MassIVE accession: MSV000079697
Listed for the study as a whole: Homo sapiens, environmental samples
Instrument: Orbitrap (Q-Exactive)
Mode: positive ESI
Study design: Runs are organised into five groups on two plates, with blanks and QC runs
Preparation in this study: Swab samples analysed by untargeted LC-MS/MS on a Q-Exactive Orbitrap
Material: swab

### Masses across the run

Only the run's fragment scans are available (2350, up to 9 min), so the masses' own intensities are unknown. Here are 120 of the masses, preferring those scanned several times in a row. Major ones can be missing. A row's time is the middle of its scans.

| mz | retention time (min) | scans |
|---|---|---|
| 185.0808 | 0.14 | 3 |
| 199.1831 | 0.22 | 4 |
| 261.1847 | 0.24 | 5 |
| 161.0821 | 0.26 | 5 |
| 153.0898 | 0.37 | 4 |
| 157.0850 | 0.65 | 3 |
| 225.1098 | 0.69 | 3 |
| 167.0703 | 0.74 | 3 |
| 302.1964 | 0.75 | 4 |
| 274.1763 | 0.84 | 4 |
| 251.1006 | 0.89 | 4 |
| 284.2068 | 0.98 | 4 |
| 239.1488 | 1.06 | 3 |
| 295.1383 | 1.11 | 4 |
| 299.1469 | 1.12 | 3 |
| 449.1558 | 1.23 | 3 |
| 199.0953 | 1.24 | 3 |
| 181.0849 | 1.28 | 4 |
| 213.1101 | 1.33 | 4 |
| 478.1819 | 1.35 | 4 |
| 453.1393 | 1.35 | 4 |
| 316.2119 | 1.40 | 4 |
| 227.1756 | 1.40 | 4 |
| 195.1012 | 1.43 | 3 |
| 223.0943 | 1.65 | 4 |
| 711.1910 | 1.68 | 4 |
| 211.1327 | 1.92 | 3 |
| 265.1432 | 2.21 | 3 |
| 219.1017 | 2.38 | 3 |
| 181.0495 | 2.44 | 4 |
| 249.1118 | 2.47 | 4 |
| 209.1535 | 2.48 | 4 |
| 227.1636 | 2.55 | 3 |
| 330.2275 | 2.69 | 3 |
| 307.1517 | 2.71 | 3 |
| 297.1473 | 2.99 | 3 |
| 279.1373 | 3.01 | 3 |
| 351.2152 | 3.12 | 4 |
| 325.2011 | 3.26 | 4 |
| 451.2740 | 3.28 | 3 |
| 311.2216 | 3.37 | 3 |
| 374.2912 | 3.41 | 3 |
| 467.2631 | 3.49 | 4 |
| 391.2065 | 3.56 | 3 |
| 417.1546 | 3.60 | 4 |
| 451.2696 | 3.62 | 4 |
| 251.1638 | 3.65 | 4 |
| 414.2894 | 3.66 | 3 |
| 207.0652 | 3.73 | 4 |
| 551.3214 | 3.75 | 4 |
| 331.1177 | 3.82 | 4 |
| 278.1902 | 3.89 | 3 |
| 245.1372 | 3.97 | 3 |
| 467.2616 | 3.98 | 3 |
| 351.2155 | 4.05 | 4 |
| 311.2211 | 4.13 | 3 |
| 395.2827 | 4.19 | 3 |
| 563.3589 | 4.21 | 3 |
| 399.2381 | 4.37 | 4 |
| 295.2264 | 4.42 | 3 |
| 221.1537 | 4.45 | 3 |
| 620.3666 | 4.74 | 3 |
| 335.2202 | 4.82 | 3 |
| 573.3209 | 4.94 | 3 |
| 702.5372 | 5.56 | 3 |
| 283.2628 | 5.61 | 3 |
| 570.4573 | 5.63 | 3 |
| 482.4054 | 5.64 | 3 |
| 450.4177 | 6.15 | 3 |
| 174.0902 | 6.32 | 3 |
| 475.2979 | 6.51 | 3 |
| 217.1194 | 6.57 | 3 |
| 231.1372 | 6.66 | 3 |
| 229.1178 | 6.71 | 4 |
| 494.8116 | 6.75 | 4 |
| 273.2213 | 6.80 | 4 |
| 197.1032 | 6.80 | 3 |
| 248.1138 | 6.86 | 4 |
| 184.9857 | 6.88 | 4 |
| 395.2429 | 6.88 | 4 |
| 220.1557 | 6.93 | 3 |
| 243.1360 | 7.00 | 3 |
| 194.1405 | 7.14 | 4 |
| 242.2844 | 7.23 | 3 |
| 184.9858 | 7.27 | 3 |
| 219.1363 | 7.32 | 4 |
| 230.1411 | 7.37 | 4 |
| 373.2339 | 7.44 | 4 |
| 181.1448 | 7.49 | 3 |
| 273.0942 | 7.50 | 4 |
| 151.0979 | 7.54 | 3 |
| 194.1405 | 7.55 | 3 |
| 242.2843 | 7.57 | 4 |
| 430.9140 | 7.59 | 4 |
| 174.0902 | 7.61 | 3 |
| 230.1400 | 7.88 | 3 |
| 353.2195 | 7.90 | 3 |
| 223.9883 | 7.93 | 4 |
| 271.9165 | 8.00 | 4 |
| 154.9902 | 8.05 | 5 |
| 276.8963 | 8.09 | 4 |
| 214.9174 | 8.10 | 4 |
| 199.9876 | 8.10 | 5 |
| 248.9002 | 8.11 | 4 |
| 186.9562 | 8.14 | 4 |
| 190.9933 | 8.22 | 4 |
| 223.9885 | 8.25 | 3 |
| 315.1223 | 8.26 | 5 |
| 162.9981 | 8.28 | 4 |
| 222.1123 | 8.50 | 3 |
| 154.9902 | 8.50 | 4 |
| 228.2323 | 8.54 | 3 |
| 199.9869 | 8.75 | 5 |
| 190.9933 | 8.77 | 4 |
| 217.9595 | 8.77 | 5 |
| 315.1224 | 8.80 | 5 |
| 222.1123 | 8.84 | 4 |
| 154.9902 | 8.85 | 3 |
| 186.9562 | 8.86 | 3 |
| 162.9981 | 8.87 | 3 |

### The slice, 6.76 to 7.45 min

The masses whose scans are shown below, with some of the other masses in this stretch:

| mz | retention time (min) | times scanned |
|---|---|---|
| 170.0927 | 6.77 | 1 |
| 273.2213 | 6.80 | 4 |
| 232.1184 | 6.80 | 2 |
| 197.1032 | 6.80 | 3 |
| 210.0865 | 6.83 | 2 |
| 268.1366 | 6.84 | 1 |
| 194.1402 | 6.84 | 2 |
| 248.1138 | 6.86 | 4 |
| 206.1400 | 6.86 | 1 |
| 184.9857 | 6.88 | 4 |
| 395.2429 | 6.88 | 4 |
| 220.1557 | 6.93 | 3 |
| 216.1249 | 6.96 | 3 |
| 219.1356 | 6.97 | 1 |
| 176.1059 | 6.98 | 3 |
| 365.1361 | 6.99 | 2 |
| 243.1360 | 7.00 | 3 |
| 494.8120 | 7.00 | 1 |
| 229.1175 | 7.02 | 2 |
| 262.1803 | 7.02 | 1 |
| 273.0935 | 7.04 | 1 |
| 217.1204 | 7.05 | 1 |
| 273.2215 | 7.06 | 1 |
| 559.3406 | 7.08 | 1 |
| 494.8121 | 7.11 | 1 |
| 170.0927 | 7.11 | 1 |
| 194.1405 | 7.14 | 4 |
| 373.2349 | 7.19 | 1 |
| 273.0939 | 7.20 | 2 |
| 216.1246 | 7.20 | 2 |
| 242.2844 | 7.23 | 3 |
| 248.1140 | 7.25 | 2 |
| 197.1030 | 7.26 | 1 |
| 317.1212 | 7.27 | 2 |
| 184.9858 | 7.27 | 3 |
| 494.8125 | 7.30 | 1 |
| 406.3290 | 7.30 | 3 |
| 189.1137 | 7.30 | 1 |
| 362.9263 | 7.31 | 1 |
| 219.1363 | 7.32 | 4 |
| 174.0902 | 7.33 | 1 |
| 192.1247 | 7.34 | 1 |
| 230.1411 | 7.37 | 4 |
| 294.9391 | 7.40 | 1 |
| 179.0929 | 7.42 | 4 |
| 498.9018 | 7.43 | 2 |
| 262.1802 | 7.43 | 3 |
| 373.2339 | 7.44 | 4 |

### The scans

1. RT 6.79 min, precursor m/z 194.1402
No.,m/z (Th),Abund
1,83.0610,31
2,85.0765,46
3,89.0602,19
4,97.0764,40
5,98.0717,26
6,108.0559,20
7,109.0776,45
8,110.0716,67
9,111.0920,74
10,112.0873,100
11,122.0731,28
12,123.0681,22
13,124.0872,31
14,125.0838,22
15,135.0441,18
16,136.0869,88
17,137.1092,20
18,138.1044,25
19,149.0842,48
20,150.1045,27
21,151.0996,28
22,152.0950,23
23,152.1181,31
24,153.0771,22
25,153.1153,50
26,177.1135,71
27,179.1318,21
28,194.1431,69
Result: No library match. Ranked ion formulas (unconfirmed): C9H16N5+, score 0.76. If right, neutral C9H15N5, [M+H]+. If C9H16N5+: assigned product ions: 152.1181 C8H14N3+, 136.0869 C7H10N3+, 124.0872 C6H10N3+, 112.0873 C5H10N3+, 111.0920 C6H11N2+, 110.0716 C5H8N3+, 108.0559 C5H6N3+, 98.0717 C4H8N3+, 97.0764 C5H9N2+, 85.0765 C4H9N2+, 83.0610 C4H7N2+. Neutral losses: NH3 to 177.1135.

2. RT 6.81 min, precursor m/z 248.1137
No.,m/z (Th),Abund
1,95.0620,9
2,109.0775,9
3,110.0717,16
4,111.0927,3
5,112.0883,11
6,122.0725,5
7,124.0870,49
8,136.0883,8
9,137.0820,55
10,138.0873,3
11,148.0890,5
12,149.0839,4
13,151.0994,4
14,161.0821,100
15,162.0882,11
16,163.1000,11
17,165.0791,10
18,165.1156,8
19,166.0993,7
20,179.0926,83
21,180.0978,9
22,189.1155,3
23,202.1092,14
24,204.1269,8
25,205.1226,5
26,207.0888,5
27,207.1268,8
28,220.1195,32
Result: Best ion formula, uncertain: C11H14N5O2+.
Peak assignments: 110.0717 C5H8N3+; 124.0870 C6H10N3+; 137.0820 C6H9N4+; 161.0821 C8H9N4+ (loss of C3H5NO2); 165.0791 C9H11NO2+•; 179.0926 C8H11N4O+ (loss of C3H3NO); 202.1092 C10H12N5+ (loss of CH2O2); 207.0888 C9H11N4O2+ (loss of C2H3N); 220.1195 C10H14N5O+ (loss of CO)

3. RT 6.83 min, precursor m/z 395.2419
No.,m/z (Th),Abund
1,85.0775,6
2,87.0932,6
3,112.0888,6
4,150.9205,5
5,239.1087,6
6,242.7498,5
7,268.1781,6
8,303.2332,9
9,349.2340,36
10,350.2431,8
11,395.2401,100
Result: Best ion formula, uncertain: C20H36NaO6+.

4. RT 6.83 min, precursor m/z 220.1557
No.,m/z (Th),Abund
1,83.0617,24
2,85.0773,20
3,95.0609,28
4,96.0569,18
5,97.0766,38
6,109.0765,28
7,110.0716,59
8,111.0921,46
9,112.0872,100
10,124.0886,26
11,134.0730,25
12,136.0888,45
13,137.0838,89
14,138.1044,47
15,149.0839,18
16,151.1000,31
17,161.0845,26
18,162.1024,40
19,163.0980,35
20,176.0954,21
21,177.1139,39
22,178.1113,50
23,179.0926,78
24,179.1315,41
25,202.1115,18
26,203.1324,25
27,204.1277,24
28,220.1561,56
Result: The ion is C11H18N5+. Another ion of the same compound would help confirm this.

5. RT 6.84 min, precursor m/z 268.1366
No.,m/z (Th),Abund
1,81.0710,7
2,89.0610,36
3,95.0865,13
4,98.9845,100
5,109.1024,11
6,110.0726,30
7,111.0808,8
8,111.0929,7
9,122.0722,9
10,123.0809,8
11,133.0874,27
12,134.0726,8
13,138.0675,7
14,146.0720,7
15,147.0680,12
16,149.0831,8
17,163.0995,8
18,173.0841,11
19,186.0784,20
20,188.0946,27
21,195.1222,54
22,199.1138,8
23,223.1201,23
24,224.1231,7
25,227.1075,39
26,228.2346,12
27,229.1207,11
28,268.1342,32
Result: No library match. Formula: undetermined. Small ions: 111.0808 C7H11O+.

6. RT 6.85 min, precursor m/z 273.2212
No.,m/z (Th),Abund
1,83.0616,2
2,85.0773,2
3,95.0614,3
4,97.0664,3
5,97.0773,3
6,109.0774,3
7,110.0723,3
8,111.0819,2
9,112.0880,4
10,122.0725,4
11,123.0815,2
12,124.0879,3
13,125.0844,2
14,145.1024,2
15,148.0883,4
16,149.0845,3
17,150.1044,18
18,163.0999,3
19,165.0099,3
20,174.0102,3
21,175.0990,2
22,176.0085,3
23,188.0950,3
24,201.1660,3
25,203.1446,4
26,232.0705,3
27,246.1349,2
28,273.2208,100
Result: Best ion formula, uncertain: C19H29O+. This scan alone may not settle the call.

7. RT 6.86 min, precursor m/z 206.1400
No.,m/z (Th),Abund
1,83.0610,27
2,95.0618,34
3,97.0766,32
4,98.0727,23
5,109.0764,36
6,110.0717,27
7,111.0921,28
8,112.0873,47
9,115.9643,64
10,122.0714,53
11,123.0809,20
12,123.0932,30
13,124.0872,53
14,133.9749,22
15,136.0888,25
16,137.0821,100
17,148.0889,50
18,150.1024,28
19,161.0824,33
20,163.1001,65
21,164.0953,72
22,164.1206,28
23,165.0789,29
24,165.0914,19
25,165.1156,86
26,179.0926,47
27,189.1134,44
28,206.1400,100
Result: Best ion formula, uncertain: C10H16N5+. This scan alone may not settle the call.

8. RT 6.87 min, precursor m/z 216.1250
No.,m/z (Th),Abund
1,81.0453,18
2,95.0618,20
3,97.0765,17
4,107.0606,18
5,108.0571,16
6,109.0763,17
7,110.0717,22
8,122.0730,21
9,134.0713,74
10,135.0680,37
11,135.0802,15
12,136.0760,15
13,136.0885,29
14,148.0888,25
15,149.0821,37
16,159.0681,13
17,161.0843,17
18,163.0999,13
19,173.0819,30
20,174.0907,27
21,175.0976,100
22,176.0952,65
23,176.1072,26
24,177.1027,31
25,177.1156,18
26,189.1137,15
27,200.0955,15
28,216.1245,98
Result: Best ion formula, uncertain: C11H14N5+. This scan alone may not settle the call.

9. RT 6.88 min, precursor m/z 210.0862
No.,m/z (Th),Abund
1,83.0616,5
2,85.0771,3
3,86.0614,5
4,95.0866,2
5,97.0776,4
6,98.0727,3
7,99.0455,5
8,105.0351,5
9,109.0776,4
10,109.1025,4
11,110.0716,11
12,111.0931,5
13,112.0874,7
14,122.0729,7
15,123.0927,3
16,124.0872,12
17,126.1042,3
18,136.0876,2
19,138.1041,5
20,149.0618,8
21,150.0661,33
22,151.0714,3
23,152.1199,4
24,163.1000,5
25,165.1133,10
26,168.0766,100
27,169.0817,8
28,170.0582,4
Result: Best ion formula, uncertain: C9H12N3O3+.
Peak assignments: 110.0716 C5H8N3+; 112.0874 C5H10N3+ (loss of C4H2O3); 124.0872 C6H10N3+ (loss of C3H2O3); 150.0661 C7H8N3O+ (loss of C2H4O2); 168.0766 C7H10N3O2+ (loss of C2H2O)

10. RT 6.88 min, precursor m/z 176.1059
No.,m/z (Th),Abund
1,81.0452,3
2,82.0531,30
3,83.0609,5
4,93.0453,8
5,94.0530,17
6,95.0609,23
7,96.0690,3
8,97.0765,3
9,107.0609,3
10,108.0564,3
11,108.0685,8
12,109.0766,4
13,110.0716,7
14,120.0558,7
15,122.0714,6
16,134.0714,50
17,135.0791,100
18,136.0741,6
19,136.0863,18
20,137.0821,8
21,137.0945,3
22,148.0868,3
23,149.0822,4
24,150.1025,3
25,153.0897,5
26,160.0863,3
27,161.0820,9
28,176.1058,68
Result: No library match. Formula: undetermined. Small ions: 134.0714 C7H8N3+, 122.0714 C6H8N3+, 120.0558 C6H6N3+, 110.0716 C5H8N3+.

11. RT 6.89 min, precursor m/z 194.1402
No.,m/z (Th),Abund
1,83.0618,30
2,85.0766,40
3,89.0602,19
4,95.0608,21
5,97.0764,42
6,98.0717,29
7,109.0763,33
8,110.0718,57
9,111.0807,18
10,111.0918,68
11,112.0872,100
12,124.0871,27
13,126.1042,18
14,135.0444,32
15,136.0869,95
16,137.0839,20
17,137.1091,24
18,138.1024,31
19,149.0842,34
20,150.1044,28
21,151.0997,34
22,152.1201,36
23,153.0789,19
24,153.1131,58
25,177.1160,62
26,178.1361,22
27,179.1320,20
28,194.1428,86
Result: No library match. Ranked ion formulas (unconfirmed): C9H16N5+, score 0.77. If right, neutral C9H15N5, [M+H]+. If C9H16N5+: peaks explained: 153.1131 C7H13N4+, 138.1024 C7H12N3+, 136.0869 C7H10N3+, 124.0871 C6H10N3+, 112.0872 C5H10N3+, 111.0918 C6H11N2+, 110.0718 C5H8N3+, 109.0763 C6H9N2+, 98.0717 C4H8N3+, 97.0764 C5H9N2+, 95.0608 C5H7N2+, 85.0766 C4H9N2+.

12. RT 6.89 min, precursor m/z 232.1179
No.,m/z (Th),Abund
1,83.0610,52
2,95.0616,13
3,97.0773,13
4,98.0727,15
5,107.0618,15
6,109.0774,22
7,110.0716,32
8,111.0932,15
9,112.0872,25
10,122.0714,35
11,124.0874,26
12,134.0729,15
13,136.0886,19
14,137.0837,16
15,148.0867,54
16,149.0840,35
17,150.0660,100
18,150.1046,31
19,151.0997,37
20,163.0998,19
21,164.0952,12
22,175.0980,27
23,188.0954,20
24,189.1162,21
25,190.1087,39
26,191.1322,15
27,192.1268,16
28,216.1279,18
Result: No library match. Formula: undetermined. Neutral losses: C2H2O to 190.1087. Small ions: 148.0867 C8H10N3+, 124.0874 C6H10N3+, 122.0714 C6H8N3+, 112.0872 C5H10N3+, 110.0716 C5H8N3+, 83.0610 C4H7N2+.

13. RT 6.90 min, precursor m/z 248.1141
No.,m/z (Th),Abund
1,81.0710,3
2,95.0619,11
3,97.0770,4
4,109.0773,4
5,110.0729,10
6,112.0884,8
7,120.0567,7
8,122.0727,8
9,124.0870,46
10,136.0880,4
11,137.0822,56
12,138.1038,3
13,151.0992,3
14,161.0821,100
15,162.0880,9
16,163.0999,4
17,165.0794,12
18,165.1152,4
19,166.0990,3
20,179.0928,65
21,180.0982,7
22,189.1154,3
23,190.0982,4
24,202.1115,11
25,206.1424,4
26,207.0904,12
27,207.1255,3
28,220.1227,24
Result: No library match. Ranked ion formulas (unconfirmed): C11H14N5O2+, score 0.87. If right, neutral C11H13N5O2, [M+H]+. If C11H14N5O2+: fragments: 190.0982 C10H12N3O+, 179.0928 C8H11N4O+, 161.0821 C8H9N4+, 137.0822 C6H9N4+, 124.0870 C6H10N3+, 120.0567 C6H6N3+.

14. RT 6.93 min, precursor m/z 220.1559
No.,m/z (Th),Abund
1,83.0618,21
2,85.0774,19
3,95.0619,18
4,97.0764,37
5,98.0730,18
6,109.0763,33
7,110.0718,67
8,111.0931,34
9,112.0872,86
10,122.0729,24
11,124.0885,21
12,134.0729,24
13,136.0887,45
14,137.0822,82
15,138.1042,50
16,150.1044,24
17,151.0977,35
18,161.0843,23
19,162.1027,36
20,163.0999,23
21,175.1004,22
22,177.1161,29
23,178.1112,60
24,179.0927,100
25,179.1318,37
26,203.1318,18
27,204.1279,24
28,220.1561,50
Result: The ion is C11H18N5+. Another ion of the same compound would help confirm this. Much of the strong signal is not assigned to this ion.

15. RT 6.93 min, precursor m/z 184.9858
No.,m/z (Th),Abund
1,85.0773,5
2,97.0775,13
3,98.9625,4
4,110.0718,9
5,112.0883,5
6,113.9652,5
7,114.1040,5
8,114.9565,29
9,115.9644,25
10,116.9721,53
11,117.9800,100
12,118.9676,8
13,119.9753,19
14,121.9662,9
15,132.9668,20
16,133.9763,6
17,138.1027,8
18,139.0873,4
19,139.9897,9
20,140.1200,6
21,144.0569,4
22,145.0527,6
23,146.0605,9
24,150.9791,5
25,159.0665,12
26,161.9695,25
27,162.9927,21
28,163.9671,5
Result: Likely inorganic or metal-containing ion.

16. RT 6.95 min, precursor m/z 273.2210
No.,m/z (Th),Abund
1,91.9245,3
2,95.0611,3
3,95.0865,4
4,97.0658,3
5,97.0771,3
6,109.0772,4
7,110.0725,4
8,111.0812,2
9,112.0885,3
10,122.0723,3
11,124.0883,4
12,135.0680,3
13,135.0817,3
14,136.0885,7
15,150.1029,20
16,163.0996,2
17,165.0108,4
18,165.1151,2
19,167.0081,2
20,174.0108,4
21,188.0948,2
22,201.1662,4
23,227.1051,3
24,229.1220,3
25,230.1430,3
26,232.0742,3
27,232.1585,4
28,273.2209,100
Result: Best ion formula, uncertain: C19H29O+. This scan alone may not settle the call.

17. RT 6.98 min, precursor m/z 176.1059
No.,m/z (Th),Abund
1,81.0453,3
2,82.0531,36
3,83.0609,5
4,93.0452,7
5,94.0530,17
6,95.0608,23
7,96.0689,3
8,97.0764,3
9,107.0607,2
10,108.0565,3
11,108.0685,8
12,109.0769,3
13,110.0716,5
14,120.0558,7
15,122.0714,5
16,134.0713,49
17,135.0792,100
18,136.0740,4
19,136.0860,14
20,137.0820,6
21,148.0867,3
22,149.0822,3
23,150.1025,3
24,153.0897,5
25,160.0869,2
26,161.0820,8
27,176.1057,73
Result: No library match. Formula: undetermined. Small ions: 134.0713 C7H8N3+, 120.0558 C6H6N3+.

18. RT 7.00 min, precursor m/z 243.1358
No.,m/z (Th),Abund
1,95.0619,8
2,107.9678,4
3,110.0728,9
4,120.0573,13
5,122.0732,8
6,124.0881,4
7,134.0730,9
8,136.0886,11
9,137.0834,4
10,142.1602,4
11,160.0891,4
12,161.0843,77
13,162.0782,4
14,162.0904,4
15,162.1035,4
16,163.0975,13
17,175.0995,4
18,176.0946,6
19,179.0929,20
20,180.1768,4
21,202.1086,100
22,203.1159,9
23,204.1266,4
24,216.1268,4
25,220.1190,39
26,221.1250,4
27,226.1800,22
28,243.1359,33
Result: The ion is C12H15N6+. Another ion of the same compound would help confirm this.

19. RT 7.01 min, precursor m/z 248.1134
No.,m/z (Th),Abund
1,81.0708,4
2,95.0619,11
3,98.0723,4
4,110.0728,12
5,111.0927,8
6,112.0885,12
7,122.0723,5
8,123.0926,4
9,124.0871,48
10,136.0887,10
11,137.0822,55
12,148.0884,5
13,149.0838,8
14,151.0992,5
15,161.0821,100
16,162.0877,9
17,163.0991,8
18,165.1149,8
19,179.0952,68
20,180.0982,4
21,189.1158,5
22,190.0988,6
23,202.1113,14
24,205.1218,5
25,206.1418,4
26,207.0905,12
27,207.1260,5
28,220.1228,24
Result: Best ion formula, uncertain: C11H14N5O2+.
Peak assignments: 81.0708 C6H9+; 98.0723 C4H8N3+; 111.0927 C6H11N2+; 122.0723 C6H8N3+; 124.0871 C6H10N3+; 137.0822 C6H9N4+; 161.0821 C8H9N4+ (loss of C3H5NO2); 163.0991 C8H11N4+ (loss of C3H3NO2); 190.0988 C10H12N3O+ (loss of CH2N2O)

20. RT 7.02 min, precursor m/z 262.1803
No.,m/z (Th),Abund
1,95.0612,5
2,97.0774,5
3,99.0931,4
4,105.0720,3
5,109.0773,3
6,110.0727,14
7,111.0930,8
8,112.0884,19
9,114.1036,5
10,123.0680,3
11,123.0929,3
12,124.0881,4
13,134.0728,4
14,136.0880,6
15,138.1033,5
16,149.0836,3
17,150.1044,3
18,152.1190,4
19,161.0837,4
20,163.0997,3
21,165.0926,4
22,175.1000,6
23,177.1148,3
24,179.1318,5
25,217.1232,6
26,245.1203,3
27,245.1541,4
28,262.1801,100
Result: C16H24NO2+; most likely C16H23NO2 as [M+H]+. No structure assigned.
Structure candidates, most likely first: COc1cc2c(cc1OC)C1(CCCC1)CNC2C as [M+H]+: 19%; Fenestrel, CCC1C(c2ccccc2)=CCC(C(=O)O)C1C as [M+NH4]+: 17%; COc1cc2c(cc1OC)C1(CCCCC1)NCC2 as [M+H]+: 7%; other: 57%
Peak assignments: 134.0728 C9H10O+•; 136.0880 C9H12O+•; 149.0836 C9H11NO+•; 150.1044 C10H14O+•; 161.0837 C10H11NO+•; 163.0997 C10H13NO+•; 175.1000 C11H13NO+•; 179.1318 C11H17NO+•; 217.1232 C14H17O2+ (loss of C2H7N); 245.1541 C16H21O2+ (loss of NH3); 262.1801 C16H24NO2+ (precursor)

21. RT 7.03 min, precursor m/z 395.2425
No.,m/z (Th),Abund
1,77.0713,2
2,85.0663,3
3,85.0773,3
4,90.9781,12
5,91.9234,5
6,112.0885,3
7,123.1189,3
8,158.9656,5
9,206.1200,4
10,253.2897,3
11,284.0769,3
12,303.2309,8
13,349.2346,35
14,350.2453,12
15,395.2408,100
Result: Best ion formula, uncertain: C20H36NaO6+.
Peak assignments: 303.2309 C18H32NaO2+ (loss of C2H4O4); 349.2346 C19H34NaO4+ (loss of CH2O2); 395.2408 C20H36NaO6+ (precursor)

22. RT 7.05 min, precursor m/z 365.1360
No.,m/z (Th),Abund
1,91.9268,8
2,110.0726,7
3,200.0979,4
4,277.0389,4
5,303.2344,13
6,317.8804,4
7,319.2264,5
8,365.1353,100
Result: Best ion formula, uncertain: C20H22NaO5+. This scan alone may not settle the call.

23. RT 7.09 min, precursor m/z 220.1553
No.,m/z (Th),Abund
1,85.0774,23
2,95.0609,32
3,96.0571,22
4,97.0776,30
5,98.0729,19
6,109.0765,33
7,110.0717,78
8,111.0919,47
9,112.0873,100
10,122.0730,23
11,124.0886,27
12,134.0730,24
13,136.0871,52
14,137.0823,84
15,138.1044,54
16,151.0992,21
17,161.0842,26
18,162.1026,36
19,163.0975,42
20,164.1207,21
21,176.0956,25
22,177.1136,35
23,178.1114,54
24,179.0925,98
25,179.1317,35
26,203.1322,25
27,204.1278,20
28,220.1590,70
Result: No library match. Formula: undetermined. Small ions: 162.1026 C9H12N3+, 137.0823 C6H9N4+, 136.0871 C7H10N3+, 112.0873 C5H10N3+, 111.0919 C6H11N2+, 110.0717 C5H8N3+, 109.0765 C6H9N2+, 95.0609 C5H7N2+.

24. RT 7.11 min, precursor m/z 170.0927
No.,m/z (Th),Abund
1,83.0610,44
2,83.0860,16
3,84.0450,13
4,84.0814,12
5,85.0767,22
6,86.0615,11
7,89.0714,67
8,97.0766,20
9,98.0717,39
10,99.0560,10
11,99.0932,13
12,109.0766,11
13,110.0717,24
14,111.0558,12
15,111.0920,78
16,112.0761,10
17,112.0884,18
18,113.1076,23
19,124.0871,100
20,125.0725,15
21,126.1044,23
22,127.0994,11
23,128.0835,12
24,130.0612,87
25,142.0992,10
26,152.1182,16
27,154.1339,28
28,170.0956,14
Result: C7H12N3O2+; most likely C7H11N3O2 as [M+H]+. No structure assigned.
Peak assignments: 83.0610 C4H7N2+ (loss of C3H5NO2); 83.0860 C6H11+ (loss of CHN3O2); 84.0450 C4H6NO+ (loss of C3H6N2O); 84.0814 C5H10N+ (loss of C2H2N2O2); 85.0767 C4H9N2+ (loss of C3H3NO2); 89.0714 C3H9N2O+ (loss of C4H3NO); 97.0766 C5H9N2+ (loss of C2H3NO2); 98.0717 C4H8N3+ (loss of C3H4O2); 99.0560 C4H7N2O+ (loss of C3H5NO); 109.0766 C6H9N2+ (loss of CH3NO2); 110.0717 C5H8N3+ (loss of C2H4O2); 111.0558 C5H7N2O+ (loss of C2H5NO); 111.0920 C6H11N2+ (loss of CHNO2); 112.0761 C6H10NO+ (loss of CH2N2O); 124.0871 C6H10N3+ (loss of CH2O2); 130.0612 C4H8N3O2+ (loss of C3H4)

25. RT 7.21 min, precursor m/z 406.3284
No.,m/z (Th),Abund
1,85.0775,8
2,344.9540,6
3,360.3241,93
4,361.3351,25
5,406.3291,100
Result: Best ion formula, uncertain: C23H45NNaO3+.
Structure candidates for C23H45NO3 [M+Na]+, most likely first: Serinolamide A, CCCCCCCCCCCCCC=CCCC(=O)N(C)C(CO)COC: 17%; other: 83%
Peak assignments: 360.3241 C22H43NNaO+ (loss of CH2O2); 406.3291 C23H45NNaO3+ (precursor)

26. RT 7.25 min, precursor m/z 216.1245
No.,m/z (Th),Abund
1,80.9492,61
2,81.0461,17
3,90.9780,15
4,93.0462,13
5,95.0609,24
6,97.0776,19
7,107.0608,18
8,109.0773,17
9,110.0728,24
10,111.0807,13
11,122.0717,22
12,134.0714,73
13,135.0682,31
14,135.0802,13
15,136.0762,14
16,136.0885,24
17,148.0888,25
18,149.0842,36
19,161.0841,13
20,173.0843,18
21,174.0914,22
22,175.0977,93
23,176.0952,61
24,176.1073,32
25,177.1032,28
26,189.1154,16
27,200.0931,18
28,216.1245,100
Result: The ion is C11H14N5+. This scan alone may not settle the call.

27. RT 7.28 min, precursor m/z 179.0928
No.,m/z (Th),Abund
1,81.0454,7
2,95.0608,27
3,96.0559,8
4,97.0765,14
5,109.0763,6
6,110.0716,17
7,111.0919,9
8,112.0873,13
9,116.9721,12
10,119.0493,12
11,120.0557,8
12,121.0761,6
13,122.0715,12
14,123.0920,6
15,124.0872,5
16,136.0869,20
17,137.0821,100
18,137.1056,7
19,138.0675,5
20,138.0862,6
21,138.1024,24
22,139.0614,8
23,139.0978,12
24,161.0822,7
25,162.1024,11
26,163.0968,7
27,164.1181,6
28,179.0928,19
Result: C8H11N4O+; most likely C8H10N4O as [M+H]+. No structure assigned.
Peak assignments: 81.0454 C4H5N2+ (loss of C4H6N2O); 95.0608 C5H7N2+ (loss of C3H4N2O); 96.0559 C4H6N3+ (loss of C4H5NO); 97.0765 C5H9N2+ (loss of C3H2N2O); 109.0763 C6H9N2+ (loss of C2H2N2O); 110.0716 C5H8N3+ (loss of C3H3NO); 111.0919 C6H11N2+ (loss of C2N2O); 112.0873 C5H10N3+ (loss of C3HNO); 120.0557 C6H6N3+ (loss of C2H5NO); 121.0761 C7H9N2+ (loss of CH2N2O); 122.0715 C6H8N3+ (loss of C2H3NO); 124.0872 C6H10N3+ (loss of C2HNO); 136.0869 C7H10N3+ (loss of HNCO); 137.0821 C6H9N4+ (loss of C2H2O); 139.0614 C5H7N4O+ (loss of C3H4); 161.0822 C8H9N4+ (loss of H2O); 179.0928 C8H11N4O+ (precursor)

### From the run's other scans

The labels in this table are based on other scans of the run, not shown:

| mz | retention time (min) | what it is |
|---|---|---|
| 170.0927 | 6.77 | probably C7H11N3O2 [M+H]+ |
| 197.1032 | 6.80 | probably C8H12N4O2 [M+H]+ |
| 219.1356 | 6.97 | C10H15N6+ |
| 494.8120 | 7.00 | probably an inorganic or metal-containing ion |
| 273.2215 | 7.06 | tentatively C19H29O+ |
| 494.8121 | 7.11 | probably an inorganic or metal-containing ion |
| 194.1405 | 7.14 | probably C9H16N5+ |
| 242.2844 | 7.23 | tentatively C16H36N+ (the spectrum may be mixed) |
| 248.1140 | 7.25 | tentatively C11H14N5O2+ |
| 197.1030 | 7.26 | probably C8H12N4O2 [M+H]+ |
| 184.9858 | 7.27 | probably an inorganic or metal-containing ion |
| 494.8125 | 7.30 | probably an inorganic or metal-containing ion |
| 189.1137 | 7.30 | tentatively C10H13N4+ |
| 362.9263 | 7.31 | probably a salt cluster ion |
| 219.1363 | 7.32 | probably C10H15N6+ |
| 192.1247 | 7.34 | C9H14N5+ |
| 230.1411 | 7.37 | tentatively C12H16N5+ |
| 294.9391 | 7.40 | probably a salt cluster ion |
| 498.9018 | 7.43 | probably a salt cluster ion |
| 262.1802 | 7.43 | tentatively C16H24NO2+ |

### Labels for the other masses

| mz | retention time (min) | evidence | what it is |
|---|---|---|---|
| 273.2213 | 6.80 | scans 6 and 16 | tentatively C19H29O+ |
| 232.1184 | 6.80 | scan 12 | unlabelled |
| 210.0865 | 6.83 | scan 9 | tentatively C9H12N3O3+ |
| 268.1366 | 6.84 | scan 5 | unlabelled |
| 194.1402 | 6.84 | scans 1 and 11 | unlabelled |
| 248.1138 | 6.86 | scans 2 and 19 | tentatively C11H14N5O2+ |
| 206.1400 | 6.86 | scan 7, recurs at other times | tentatively C10H16N5+ (perhaps background, or a peak's tail) |
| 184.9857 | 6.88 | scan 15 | probably an inorganic or metal-containing ion |
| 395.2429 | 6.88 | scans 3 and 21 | tentatively C20H36NaO6+ |
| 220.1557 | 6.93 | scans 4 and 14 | probably C11H18N5+ |
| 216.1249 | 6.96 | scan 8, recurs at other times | tentatively C11H14N5+ (perhaps background, or a peak's tail) |
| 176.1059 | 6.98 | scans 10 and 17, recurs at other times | unlabelled (perhaps background, or a peak's tail) |
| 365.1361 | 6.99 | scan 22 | tentatively C20H22NaO5+ |
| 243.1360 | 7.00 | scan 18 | probably C12H15N6+ |
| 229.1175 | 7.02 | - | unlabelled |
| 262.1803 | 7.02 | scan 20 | probably C16H23NO2 [M+H]+ |
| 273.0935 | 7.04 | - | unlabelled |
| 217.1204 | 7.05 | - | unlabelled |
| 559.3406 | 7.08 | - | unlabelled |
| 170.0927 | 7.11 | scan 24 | probably C7H11N3O2 [M+H]+ |
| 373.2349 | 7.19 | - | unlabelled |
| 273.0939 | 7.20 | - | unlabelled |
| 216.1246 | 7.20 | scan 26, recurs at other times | probably C11H14N5+ (perhaps background, or a peak's tail) |
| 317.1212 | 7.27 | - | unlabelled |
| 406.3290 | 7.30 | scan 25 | tentatively C23H45NNaO3+ |
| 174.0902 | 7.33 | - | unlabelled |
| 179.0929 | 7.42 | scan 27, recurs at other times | probably C8H10N4O [M+H]+ (perhaps background, or a peak's tail) |
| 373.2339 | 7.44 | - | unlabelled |